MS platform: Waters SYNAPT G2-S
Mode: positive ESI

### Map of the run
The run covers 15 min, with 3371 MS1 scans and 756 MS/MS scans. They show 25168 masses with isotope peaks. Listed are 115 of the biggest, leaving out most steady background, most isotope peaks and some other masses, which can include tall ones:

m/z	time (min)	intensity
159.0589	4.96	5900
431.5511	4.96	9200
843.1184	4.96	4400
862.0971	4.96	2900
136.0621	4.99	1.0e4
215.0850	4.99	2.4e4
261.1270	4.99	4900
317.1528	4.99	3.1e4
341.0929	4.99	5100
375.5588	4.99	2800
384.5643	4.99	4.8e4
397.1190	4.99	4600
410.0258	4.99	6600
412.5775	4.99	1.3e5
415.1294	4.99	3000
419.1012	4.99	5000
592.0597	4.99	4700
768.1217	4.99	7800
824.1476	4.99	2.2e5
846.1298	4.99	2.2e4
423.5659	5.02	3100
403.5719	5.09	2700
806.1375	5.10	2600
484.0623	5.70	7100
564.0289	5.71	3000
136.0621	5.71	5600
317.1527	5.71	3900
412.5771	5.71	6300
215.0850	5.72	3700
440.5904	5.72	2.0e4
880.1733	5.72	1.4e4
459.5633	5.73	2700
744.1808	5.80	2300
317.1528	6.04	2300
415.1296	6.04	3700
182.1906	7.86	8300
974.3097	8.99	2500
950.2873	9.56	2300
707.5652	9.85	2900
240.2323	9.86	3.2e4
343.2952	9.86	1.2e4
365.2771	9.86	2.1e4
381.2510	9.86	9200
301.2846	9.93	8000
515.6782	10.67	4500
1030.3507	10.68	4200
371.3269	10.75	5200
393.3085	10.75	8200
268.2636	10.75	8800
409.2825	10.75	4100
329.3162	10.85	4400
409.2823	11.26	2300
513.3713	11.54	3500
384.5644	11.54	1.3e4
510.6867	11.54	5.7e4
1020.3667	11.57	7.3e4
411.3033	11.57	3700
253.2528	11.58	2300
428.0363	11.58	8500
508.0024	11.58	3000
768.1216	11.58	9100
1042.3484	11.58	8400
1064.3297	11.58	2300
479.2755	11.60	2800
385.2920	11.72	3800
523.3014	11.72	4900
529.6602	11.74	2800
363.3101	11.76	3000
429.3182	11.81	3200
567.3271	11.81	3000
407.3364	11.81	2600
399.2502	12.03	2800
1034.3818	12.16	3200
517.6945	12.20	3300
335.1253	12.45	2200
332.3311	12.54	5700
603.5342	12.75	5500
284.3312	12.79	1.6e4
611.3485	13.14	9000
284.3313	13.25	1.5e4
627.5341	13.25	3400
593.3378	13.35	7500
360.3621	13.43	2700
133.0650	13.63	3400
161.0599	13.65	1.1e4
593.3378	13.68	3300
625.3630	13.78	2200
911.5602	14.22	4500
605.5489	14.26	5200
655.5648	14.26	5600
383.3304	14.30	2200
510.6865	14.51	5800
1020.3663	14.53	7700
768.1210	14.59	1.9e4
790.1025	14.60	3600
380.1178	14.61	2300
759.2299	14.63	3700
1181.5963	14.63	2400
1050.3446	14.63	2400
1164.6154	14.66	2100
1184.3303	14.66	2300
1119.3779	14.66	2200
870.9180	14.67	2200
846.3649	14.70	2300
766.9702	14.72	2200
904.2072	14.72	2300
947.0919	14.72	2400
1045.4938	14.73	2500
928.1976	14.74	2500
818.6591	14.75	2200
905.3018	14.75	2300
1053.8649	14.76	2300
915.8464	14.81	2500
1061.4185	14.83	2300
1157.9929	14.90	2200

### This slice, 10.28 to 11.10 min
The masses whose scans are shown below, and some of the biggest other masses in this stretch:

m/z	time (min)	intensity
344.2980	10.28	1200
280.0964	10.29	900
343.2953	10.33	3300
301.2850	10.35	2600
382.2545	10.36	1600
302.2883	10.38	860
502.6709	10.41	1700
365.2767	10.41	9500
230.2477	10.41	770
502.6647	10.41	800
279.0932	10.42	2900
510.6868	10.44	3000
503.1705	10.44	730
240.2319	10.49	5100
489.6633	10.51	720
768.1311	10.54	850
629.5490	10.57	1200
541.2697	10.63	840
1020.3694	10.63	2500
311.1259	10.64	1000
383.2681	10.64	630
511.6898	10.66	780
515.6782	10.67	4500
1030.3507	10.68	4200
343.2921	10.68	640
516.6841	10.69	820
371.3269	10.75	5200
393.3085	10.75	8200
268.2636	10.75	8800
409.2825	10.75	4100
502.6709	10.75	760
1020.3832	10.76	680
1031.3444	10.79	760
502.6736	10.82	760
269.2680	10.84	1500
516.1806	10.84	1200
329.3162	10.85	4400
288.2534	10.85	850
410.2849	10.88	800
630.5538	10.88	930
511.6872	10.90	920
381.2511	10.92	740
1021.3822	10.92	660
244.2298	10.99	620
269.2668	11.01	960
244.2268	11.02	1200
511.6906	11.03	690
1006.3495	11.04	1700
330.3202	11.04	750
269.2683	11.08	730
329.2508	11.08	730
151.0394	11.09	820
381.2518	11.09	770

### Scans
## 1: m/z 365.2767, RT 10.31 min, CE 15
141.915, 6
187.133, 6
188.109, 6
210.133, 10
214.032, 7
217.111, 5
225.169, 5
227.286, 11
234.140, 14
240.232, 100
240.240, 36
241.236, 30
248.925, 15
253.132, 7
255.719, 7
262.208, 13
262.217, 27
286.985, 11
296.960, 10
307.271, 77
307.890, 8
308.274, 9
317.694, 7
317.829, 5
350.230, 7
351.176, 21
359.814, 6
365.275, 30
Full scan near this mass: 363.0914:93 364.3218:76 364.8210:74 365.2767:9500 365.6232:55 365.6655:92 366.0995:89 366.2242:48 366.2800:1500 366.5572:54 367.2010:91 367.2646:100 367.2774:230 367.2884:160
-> [M+Na]+ of C19H38N2O3: Lauramidopropyl betaine, CCCCCCCCCCCC(=O)NCCC[N+](C)(C)CC(=O)[O-], or an isomer much like it.
Peak formulas, by exact mass: 187.133 C10H19O3+ (loss of C9H19N2Na); 240.232 C15H30NO+ (loss of C4H8NNaO2); 262.217 C17H28NO+; 365.275 C19H38N2NaO3+ (precursor)

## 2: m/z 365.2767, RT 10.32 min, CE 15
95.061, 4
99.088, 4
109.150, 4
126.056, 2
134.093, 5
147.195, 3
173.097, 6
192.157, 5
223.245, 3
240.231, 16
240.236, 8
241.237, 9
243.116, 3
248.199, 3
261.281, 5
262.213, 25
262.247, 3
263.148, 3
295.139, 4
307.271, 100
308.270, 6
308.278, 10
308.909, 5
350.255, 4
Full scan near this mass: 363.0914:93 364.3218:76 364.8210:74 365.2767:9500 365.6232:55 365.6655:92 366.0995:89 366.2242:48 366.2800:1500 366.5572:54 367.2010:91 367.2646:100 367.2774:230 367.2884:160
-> [M+Na]+ of C19H38N2O3: Lauramidopropyl betaine, CCCCCCCCCCCC(=O)NCCC[N+](C)(C)CC(=O)[O-], or an isomer much like it. Class: Carboxylic acids and derivatives.
Peak formulas, by exact mass: 95.061 C5H7N2+; 134.093 C7H13NNa+; 173.097 C12H13O+; 192.157 C9H22NO3+ (loss of C10H16NNa); 240.231 C15H30NO+ (loss of C4H8NNaO2)

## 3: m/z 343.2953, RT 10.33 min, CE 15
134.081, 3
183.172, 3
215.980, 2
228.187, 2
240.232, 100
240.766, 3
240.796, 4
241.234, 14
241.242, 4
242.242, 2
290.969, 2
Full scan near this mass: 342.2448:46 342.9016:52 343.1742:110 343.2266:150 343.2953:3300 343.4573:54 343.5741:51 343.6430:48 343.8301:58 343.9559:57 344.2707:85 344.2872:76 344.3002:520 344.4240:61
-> Ion formula C19H39N2O3+; adduct and structure open. Class: Carboxylic acids and derivatives.
Peak formulas, by exact mass: 240.232 C15H30NO+ (loss of C4H9NO2)

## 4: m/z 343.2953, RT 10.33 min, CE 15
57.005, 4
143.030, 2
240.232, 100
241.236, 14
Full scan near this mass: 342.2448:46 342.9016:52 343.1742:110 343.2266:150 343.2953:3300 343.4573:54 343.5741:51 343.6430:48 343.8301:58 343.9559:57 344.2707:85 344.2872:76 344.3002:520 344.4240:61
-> Ion formula C19H39N2O3+; adduct and structure open. Class: Carboxylic acids and derivatives.
Peak formulas, by exact mass: 240.232 C15H30NO+ (loss of C4H9NO2)

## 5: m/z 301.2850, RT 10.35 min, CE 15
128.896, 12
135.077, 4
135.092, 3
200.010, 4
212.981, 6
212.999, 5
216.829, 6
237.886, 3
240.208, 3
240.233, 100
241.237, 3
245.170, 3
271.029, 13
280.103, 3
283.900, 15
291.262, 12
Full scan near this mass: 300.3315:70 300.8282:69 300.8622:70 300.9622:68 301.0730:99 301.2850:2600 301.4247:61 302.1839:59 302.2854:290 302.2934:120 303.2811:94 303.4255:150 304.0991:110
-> Likely lauramidopropyl dimethylamine oxide, CCCCCCCCCCCC(=O)NCCC[N+](C)(C)[O-] or a close isomer (C17H36N2O2, [M+H]+). Class: Fatty Acyls. A better scan would help confirm this.
Peak formulas, by exact mass: 240.233 C15H30NO+ (loss of C2H7NO)

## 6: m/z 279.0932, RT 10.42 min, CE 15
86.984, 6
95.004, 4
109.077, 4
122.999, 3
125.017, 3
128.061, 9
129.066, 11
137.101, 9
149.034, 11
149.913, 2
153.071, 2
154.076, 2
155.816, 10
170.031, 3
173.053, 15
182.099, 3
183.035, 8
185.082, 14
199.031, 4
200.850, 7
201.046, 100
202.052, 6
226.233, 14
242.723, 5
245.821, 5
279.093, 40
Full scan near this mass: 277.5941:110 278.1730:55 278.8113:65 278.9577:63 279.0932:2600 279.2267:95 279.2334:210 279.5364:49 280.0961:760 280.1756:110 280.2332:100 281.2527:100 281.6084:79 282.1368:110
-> [M+H]+ of C18H15OP; best candidate, uncertain: Triphenylphosphine oxide, O=P(c1ccccc1)(c1ccccc1)c1ccccc1. Class: Benzene and substituted derivatives.
Peak formulas, by exact mass: 201.046 C12H10OP+ (loss of C6H6); 279.093 C18H16OP+ (precursor)
Possible structures for C18H15OP [M+H]+ (probability): Triphenylphosphine oxide, O=P(c1ccccc1)(c1ccccc1)c1ccccc1 0.61; not listed 0.39

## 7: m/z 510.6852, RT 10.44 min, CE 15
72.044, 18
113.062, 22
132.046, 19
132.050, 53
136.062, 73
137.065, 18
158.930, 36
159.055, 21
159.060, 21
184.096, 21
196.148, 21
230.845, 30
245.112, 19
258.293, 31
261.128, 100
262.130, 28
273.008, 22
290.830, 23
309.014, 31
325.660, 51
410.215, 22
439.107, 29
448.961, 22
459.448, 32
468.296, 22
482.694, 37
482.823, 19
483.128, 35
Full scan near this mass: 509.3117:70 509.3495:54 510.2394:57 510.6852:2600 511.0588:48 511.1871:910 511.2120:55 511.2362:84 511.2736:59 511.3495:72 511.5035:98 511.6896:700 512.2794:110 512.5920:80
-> Precursor loses CO to 482.694. No confident formula. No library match.

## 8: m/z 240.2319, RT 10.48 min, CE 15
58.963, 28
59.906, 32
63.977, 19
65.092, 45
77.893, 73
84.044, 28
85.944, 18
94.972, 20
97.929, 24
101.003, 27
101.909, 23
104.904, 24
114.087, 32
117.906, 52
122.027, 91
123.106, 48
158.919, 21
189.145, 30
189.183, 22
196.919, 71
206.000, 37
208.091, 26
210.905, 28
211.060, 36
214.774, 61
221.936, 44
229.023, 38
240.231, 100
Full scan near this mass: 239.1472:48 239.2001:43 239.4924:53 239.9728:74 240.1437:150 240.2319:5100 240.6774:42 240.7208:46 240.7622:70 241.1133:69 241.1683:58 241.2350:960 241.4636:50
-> Tentative composition C15H30NO+. A better scan would help confirm this. Much of the strong signal is not assigned to this ion.

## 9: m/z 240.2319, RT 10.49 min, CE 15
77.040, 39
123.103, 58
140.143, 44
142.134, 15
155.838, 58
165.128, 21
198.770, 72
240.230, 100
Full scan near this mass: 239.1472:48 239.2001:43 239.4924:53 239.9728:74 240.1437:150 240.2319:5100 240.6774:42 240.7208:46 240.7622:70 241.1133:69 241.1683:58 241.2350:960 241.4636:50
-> Tentative composition C15H30NO+. A better scan would help confirm this.
Peak formulas, by exact mass: 77.040 C6H5+; 140.143 C9H18N+ (loss of C6H12O); 240.230 C15H30NO+ (precursor)
Possible structures for C15H29NO [M+H]+ (probability): Pseudodistamine, CCCC=CC=CCNCC(O)CCCCC 0.10; not listed 0.90

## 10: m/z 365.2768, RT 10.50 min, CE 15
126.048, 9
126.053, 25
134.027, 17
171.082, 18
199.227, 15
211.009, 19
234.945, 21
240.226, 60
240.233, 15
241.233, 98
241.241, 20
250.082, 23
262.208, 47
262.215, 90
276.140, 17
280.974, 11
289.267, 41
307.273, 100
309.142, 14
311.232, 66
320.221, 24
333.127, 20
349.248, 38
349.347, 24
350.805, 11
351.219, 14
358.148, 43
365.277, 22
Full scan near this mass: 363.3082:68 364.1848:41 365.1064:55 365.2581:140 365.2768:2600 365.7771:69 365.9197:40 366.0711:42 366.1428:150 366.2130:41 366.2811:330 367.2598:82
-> Tentatively Lauramidopropyl betaine, CCCCCCCCCCCC(=O)NCCC[N+](C)(C)CC(=O)[O-] or a related isomer (C19H38N2O3, [M+Na]+).

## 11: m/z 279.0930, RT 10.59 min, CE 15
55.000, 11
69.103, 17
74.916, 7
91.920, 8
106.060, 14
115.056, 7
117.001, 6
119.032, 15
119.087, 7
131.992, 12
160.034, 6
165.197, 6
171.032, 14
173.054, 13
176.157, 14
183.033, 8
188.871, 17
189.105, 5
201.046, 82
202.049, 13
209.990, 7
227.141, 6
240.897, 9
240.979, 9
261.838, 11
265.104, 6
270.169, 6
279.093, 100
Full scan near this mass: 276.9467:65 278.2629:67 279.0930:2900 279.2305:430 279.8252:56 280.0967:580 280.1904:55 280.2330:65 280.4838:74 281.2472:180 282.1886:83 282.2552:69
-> [M+H]+ of C18H15OP; best candidate, uncertain: Triphenylphosphine oxide, O=P(c1ccccc1)(c1ccccc1)c1ccccc1.

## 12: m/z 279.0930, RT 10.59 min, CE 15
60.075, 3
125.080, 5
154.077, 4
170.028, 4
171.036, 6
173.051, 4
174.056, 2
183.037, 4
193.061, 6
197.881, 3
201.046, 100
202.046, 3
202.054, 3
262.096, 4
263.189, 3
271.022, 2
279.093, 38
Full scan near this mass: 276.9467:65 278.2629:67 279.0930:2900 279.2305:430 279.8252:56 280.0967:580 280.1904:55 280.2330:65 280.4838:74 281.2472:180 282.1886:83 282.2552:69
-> [M+H]+ of C18H15OP, probably Triphenylphosphine oxide, O=P(c1ccccc1)(c1ccccc1)c1ccccc1.
Peak formulas, by exact mass: 201.046 C12H10OP+ (*P(=O)(c1ccccc1)c1ccccc1); 279.093 C18H16OP+ (precursor)
Possible structures for C18H15OP [M+H]+ (probability): Triphenylphosphine oxide, O=P(c1ccccc1)(c1ccccc1)c1ccccc1 0.70; not listed 0.30

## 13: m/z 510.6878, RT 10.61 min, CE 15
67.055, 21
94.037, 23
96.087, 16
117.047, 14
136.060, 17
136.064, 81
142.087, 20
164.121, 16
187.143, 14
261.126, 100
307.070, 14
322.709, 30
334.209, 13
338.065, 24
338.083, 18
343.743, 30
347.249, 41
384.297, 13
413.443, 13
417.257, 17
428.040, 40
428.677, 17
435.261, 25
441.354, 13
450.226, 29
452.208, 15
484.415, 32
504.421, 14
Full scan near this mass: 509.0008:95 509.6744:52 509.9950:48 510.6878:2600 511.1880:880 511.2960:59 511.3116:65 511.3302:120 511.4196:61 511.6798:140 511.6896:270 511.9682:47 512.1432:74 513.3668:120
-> No confident formula. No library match.

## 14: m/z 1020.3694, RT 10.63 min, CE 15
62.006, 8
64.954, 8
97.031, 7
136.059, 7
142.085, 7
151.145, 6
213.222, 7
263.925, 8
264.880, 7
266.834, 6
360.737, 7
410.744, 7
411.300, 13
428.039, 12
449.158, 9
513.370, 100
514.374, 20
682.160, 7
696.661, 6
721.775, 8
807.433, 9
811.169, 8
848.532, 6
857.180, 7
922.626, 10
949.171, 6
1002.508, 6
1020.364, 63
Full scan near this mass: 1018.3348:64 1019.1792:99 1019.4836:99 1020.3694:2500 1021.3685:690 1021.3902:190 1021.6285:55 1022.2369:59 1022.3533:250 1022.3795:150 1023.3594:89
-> C38H69N7O17P3S+; most likely C38H68N7O17P3S as [M+H]+. No structure assigned.
Peak formulas, by exact mass: 62.006 CH4NS+; 136.059 C4H10NO4+; 213.222 C14H29O+; 811.169 C26H46N4O17P3S+; 1020.364 C38H69N7O17P3S+ (precursor)
Possible structures for C38H68N7O17P3S [M+H]+ (probability): isoheptadecanoyl-coA, CC(C)CCCCCCCCCCCCCC(=O)SCCNC(=O)CCNC(=O)C(O)C(C)(C)COP(=O)(O)OP(=O)(O)OCC1OC(n2cnc3c(N)ncnc32)C(O)C1OP(=O)(O)O 0.19; CCCCCCCCCCCCCCCC(=O)CSCCNC(=O)CCNC(=O)C(O)C(C)(C)COP(=O)(O)OP(=O)(O)OCC1OC(n2cnc3c(N)ncnc32)C(O)C1OP(=O)(O)O 0.13; heptadecanoyl-CoA, CCCCCCCCCCCCCCCCC(=O)SCCNC(=O)CCNC(=O)C(O)C(C)(C)COP(=O)(O)OP(=O)(O)OCC1OC(n2cnc3c(N)ncnc32)C(O)C1OP(=O)(O)O 0.10; 2-methylhexadecanoyl-CoA, CCCCCCCCCCCCCCC(C)C(=O)SCCNC(=O)CCNC(=O)C(O)C(C)(C)COP(=O)(O)OP(=O)(O)OCC1OC(n2cnc3c(N)ncnc32)C(O)C1OP(=O)(O)O 0.06; 3-methylpalmitoyl-CoA, CCCCCCCCCCCCCC(C)CC(=O)SCCNC(=O)CCNC(=O)C(O)C(C)(C)COP(=O)(O)OP(=O)(O)OCC1OC(n2cnc3c(N)ncnc32)C(O)C1OP(=O)(O)O 0.05; not listed 0.47

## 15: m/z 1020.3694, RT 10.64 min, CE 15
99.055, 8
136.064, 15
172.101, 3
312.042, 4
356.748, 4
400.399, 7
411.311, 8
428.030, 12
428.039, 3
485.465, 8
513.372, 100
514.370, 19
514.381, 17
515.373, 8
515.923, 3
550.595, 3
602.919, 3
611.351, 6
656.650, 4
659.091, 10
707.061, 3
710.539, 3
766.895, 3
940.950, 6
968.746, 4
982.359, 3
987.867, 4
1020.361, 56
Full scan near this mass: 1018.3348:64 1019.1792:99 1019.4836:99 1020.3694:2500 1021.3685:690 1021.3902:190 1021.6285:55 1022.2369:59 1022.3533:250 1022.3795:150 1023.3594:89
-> C38H69N7O17P3S+; most likely C38H68N7O17P3S as [M+H]+. No structure assigned.
Peak formulas, by exact mass: 99.055 C4H7N2O+; 1020.361 C38H69N7O17P3S+ (precursor)
Possible structures for C38H68N7O17P3S [M+H]+ (probability): 2-methylhexadecanoyl-CoA, CCCCCCCCCCCCCCC(C)C(=O)SCCNC(=O)CCNC(=O)C(O)C(C)(C)COP(=O)(O)OP(=O)(O)OCC1OC(n2cnc3c(N)ncnc32)C(O)C1OP(=O)(O)O 0.18; CCCCCCCCCCCCCCCC(=O)CSCCNC(=O)CCNC(=O)C(O)C(C)(C)COP(=O)(O)OP(=O)(O)OCC1OC(n2cnc3c(N)ncnc32)C(O)C1OP(=O)(O)O 0.12; isoheptadecanoyl-coA, CC(C)CCCCCCCCCCCCCC(=O)SCCNC(=O)CCNC(=O)C(O)C(C)(C)COP(=O)(O)OP(=O)(O)OCC1OC(n2cnc3c(N)ncnc32)C(O)C1OP(=O)(O)O 0.12; heptadecanoyl-CoA, CCCCCCCCCCCCCCCCC(=O)SCCNC(=O)CCNC(=O)C(O)C(C)(C)COP(=O)(O)OP(=O)(O)OCC1OC(n2cnc3c(N)ncnc32)C(O)C1OP(=O)(O)O 0.09; 3-methylpalmitoyl-CoA, CCCCCCCCCCCCCC(C)CC(=O)SCCNC(=O)CCNC(=O)C(O)C(C)(C)COP(=O)(O)OP(=O)(O)OCC1OC(n2cnc3c(N)ncnc32)C(O)C1OP(=O)(O)O 0.06; not listed 0.43

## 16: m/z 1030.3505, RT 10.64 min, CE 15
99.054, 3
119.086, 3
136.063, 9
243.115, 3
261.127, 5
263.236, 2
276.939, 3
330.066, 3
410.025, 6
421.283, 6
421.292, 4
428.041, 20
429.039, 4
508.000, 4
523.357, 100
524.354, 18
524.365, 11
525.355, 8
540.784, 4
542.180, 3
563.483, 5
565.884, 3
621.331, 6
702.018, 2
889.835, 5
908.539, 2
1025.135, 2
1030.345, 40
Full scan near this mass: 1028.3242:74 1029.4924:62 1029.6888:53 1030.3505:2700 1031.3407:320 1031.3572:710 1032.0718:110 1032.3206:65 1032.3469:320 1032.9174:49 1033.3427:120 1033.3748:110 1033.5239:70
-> C39H66N7O17P3S, [M+H]+: Linoleoyl-CoA or an isomer (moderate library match). CCCCCC=CCC=CCCCCCCCC(=O)SCCN=C(O)CCN=C(O)C(O)C(C)(C)COP(=O)(O)OP(=O)(O)OCC1OC(n2cnc3c(N)ncnc32)C(O)C1OP(=O)(O)O The spectrum does not place double bonds or branches. Belongs to Fatty Acyls.

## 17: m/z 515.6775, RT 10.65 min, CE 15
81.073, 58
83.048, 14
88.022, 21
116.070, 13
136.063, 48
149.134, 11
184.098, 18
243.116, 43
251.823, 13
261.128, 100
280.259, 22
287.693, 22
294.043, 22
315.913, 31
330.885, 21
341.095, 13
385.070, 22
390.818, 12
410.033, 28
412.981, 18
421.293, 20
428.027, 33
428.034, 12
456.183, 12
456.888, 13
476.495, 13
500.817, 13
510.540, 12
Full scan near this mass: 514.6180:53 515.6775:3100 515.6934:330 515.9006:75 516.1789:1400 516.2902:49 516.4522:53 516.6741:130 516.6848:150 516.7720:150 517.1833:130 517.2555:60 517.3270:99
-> Reads as multiply charged ion. This ion alone may not settle the call.

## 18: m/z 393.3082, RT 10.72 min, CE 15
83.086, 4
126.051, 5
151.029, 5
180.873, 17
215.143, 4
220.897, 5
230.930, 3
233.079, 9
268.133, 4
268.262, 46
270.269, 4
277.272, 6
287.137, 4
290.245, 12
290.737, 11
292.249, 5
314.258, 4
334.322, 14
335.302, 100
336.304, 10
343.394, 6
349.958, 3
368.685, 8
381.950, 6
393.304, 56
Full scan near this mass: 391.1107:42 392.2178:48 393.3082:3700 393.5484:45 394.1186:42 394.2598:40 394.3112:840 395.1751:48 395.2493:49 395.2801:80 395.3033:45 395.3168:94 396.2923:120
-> Tentatively Myristamidopropyl betaine, CCCCCCCCCCCCCC(=O)NCCC[N+](C)(C)CC(=O)[O-] or a related isomer (C21H42N2O3, [M+Na]+). This ion alone may not settle the call.
Peak formulas, by exact mass: 83.086 C6H11+; 126.051 C4H9NNaO2+; 268.262 C17H34NO+ (loss of C4H8NNaO2); 393.304 C21H42N2NaO3+ (precursor)

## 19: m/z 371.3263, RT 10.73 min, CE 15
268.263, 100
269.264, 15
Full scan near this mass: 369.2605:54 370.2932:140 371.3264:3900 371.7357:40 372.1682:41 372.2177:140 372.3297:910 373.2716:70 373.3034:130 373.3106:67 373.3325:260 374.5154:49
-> Appears at about the same time as scan 18, and the two masses fit one molecule, C21H42N2O3, as [M+Na]+ there and [M+H]+ here. That would make the ion C21H43N2O3+.
Peak formulas, by exact mass: 268.263 C17H34NO+ (loss of C4H9NO2)

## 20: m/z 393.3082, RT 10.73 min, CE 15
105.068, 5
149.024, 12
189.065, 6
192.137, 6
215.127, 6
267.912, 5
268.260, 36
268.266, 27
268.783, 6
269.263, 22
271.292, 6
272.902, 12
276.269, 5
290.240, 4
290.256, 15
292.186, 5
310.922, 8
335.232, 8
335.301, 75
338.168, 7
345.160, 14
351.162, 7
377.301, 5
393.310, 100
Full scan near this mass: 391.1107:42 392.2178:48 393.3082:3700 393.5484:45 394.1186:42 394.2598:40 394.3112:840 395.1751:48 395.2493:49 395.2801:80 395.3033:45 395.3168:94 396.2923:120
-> Tentatively Myristamidopropyl betaine, CCCCCCCCCCCCCC(=O)NCCC[N+](C)(C)CC(=O)[O-] or a related isomer (C21H42N2O3, [M+Na]+). This ion alone may not settle the call.
Peak formulas, by exact mass: 192.137 C12H18NO+; 268.260 C17H34NO+ (loss of C4H8NNaO2); 276.269 C19H34N+; 292.186 C15H27NNaO3+ (loss of C6H15N); 335.232 C17H32N2NaO3+ (loss of C4H10); 393.310 C21H42N2NaO3+ (precursor)

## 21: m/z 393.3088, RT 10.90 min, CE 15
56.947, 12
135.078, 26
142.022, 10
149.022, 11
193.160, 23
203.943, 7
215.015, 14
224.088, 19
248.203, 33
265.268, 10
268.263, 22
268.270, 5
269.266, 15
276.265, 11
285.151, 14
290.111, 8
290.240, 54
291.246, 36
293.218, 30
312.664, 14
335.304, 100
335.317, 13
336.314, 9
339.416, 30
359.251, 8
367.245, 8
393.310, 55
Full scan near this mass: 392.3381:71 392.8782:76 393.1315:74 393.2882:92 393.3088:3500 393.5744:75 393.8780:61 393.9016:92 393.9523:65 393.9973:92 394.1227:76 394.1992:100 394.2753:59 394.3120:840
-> Tentative composition C21H42N2NaO3+. This ion alone may not settle the call.

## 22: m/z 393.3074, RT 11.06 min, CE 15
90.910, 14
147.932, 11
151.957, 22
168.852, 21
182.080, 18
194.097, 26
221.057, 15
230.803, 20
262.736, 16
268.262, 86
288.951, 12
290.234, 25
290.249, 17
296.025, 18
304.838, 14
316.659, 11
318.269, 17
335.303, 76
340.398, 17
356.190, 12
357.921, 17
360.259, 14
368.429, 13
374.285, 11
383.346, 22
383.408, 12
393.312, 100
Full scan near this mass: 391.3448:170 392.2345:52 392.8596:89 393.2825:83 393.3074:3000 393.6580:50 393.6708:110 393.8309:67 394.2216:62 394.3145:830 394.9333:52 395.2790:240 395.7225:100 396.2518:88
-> Tentative composition C21H42N2NaO3+. This ion alone may not settle the call.

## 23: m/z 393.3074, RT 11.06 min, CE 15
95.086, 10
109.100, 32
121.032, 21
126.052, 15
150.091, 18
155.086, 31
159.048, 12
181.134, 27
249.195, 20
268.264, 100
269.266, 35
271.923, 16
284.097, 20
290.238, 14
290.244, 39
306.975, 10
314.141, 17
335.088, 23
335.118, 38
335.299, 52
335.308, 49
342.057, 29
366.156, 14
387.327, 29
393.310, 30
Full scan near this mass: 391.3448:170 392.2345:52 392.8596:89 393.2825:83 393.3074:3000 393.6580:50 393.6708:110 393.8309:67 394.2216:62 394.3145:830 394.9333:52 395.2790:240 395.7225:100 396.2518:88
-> Likely Myristamidopropyl betaine, CCCCCCCCCCCCCC(=O)NCCC[N+](C)(C)CC(=O)[O-] or a close isomer (C21H42N2O3, [M+Na]+).
Peak formulas, by exact mass: 95.086 C7H11+; 126.052 C4H9NNaO2+; 150.091 C9H12NO+; 155.086 C12H11+; 181.134 C10H17N2O+; 249.195 C13H26N2NaO+ (loss of C8H16O2); 268.264 C17H34NO+ (loss of C4H8NNaO2); 335.299 C19H40N2NaO+ (loss of C2H2O2); 335.308 C21H39N2O+; 393.310 C21H42N2NaO3+ (precursor)

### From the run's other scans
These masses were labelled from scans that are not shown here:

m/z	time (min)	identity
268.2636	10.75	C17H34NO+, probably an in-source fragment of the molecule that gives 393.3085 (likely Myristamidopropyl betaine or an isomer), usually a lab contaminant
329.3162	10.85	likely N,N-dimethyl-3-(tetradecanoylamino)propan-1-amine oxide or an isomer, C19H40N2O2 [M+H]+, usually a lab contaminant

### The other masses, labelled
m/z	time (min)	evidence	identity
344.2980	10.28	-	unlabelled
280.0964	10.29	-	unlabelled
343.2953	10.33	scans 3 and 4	C19H39N2O3+
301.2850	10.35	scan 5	likely lauramidopropyl dimethylamine oxide or an isomer, C17H36N2O2 [M+H]+, usually a lab contaminant
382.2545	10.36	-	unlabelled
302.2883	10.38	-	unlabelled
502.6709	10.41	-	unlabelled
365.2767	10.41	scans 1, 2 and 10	Lauramidopropyl betaine or an isomer, C19H38N2O3 [M+Na]+, usually a lab contaminant
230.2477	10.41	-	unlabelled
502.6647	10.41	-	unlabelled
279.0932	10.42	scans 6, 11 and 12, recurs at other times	likely Triphenylphosphine oxide, C18H15OP [M+H]+, usually a lab contaminant (perhaps background, or a peak's tail)
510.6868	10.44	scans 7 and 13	unlabelled
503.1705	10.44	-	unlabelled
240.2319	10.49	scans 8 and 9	tentatively C15H30NO+ (the spectrum may be mixed)
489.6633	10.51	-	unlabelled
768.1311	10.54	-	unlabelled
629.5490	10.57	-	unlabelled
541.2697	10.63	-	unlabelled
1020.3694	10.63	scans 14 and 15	probably C38H68N7O17P3S [M+H]+
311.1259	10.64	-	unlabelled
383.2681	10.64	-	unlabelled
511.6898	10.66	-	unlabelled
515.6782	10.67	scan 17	probably a multiply charged ion
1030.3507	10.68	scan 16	tentatively Linoleoyl-CoA or an isomer, C39H66N7O17P3S [M+H]+
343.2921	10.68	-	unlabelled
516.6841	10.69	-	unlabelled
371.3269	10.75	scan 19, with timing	probably [M+H]+ of the molecule that gives 393.3085 (likely Myristamidopropyl betaine or an isomer), usually a lab contaminant
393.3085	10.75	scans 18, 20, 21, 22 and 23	likely Myristamidopropyl betaine or an isomer, C21H42N2O3 [M+Na]+, usually a lab contaminant
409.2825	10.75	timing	probably [M+K]+ of the molecule that gives 393.3085 (likely Myristamidopropyl betaine or an isomer), usually a lab contaminant
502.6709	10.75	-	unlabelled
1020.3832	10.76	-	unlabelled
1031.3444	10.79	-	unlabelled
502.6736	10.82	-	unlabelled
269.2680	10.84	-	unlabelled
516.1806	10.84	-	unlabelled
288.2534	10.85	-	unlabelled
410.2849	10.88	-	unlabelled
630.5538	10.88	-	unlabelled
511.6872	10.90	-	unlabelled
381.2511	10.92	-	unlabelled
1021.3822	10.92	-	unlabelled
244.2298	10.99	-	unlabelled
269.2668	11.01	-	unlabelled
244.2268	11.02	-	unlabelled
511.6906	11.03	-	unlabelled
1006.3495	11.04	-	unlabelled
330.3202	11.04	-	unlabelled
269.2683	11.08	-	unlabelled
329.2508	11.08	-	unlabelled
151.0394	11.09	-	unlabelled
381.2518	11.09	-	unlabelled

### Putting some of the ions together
- At 10.75 min, 4 masses probably come from one molecule, likely Myristamidopropyl betaine or an isomer (C21H42N2O3), usually a lab contaminant: 393.3085 [M+Na]+, 371.3269 [M+H]+, 409.2825 [M+K]+ and 268.2636 fragment.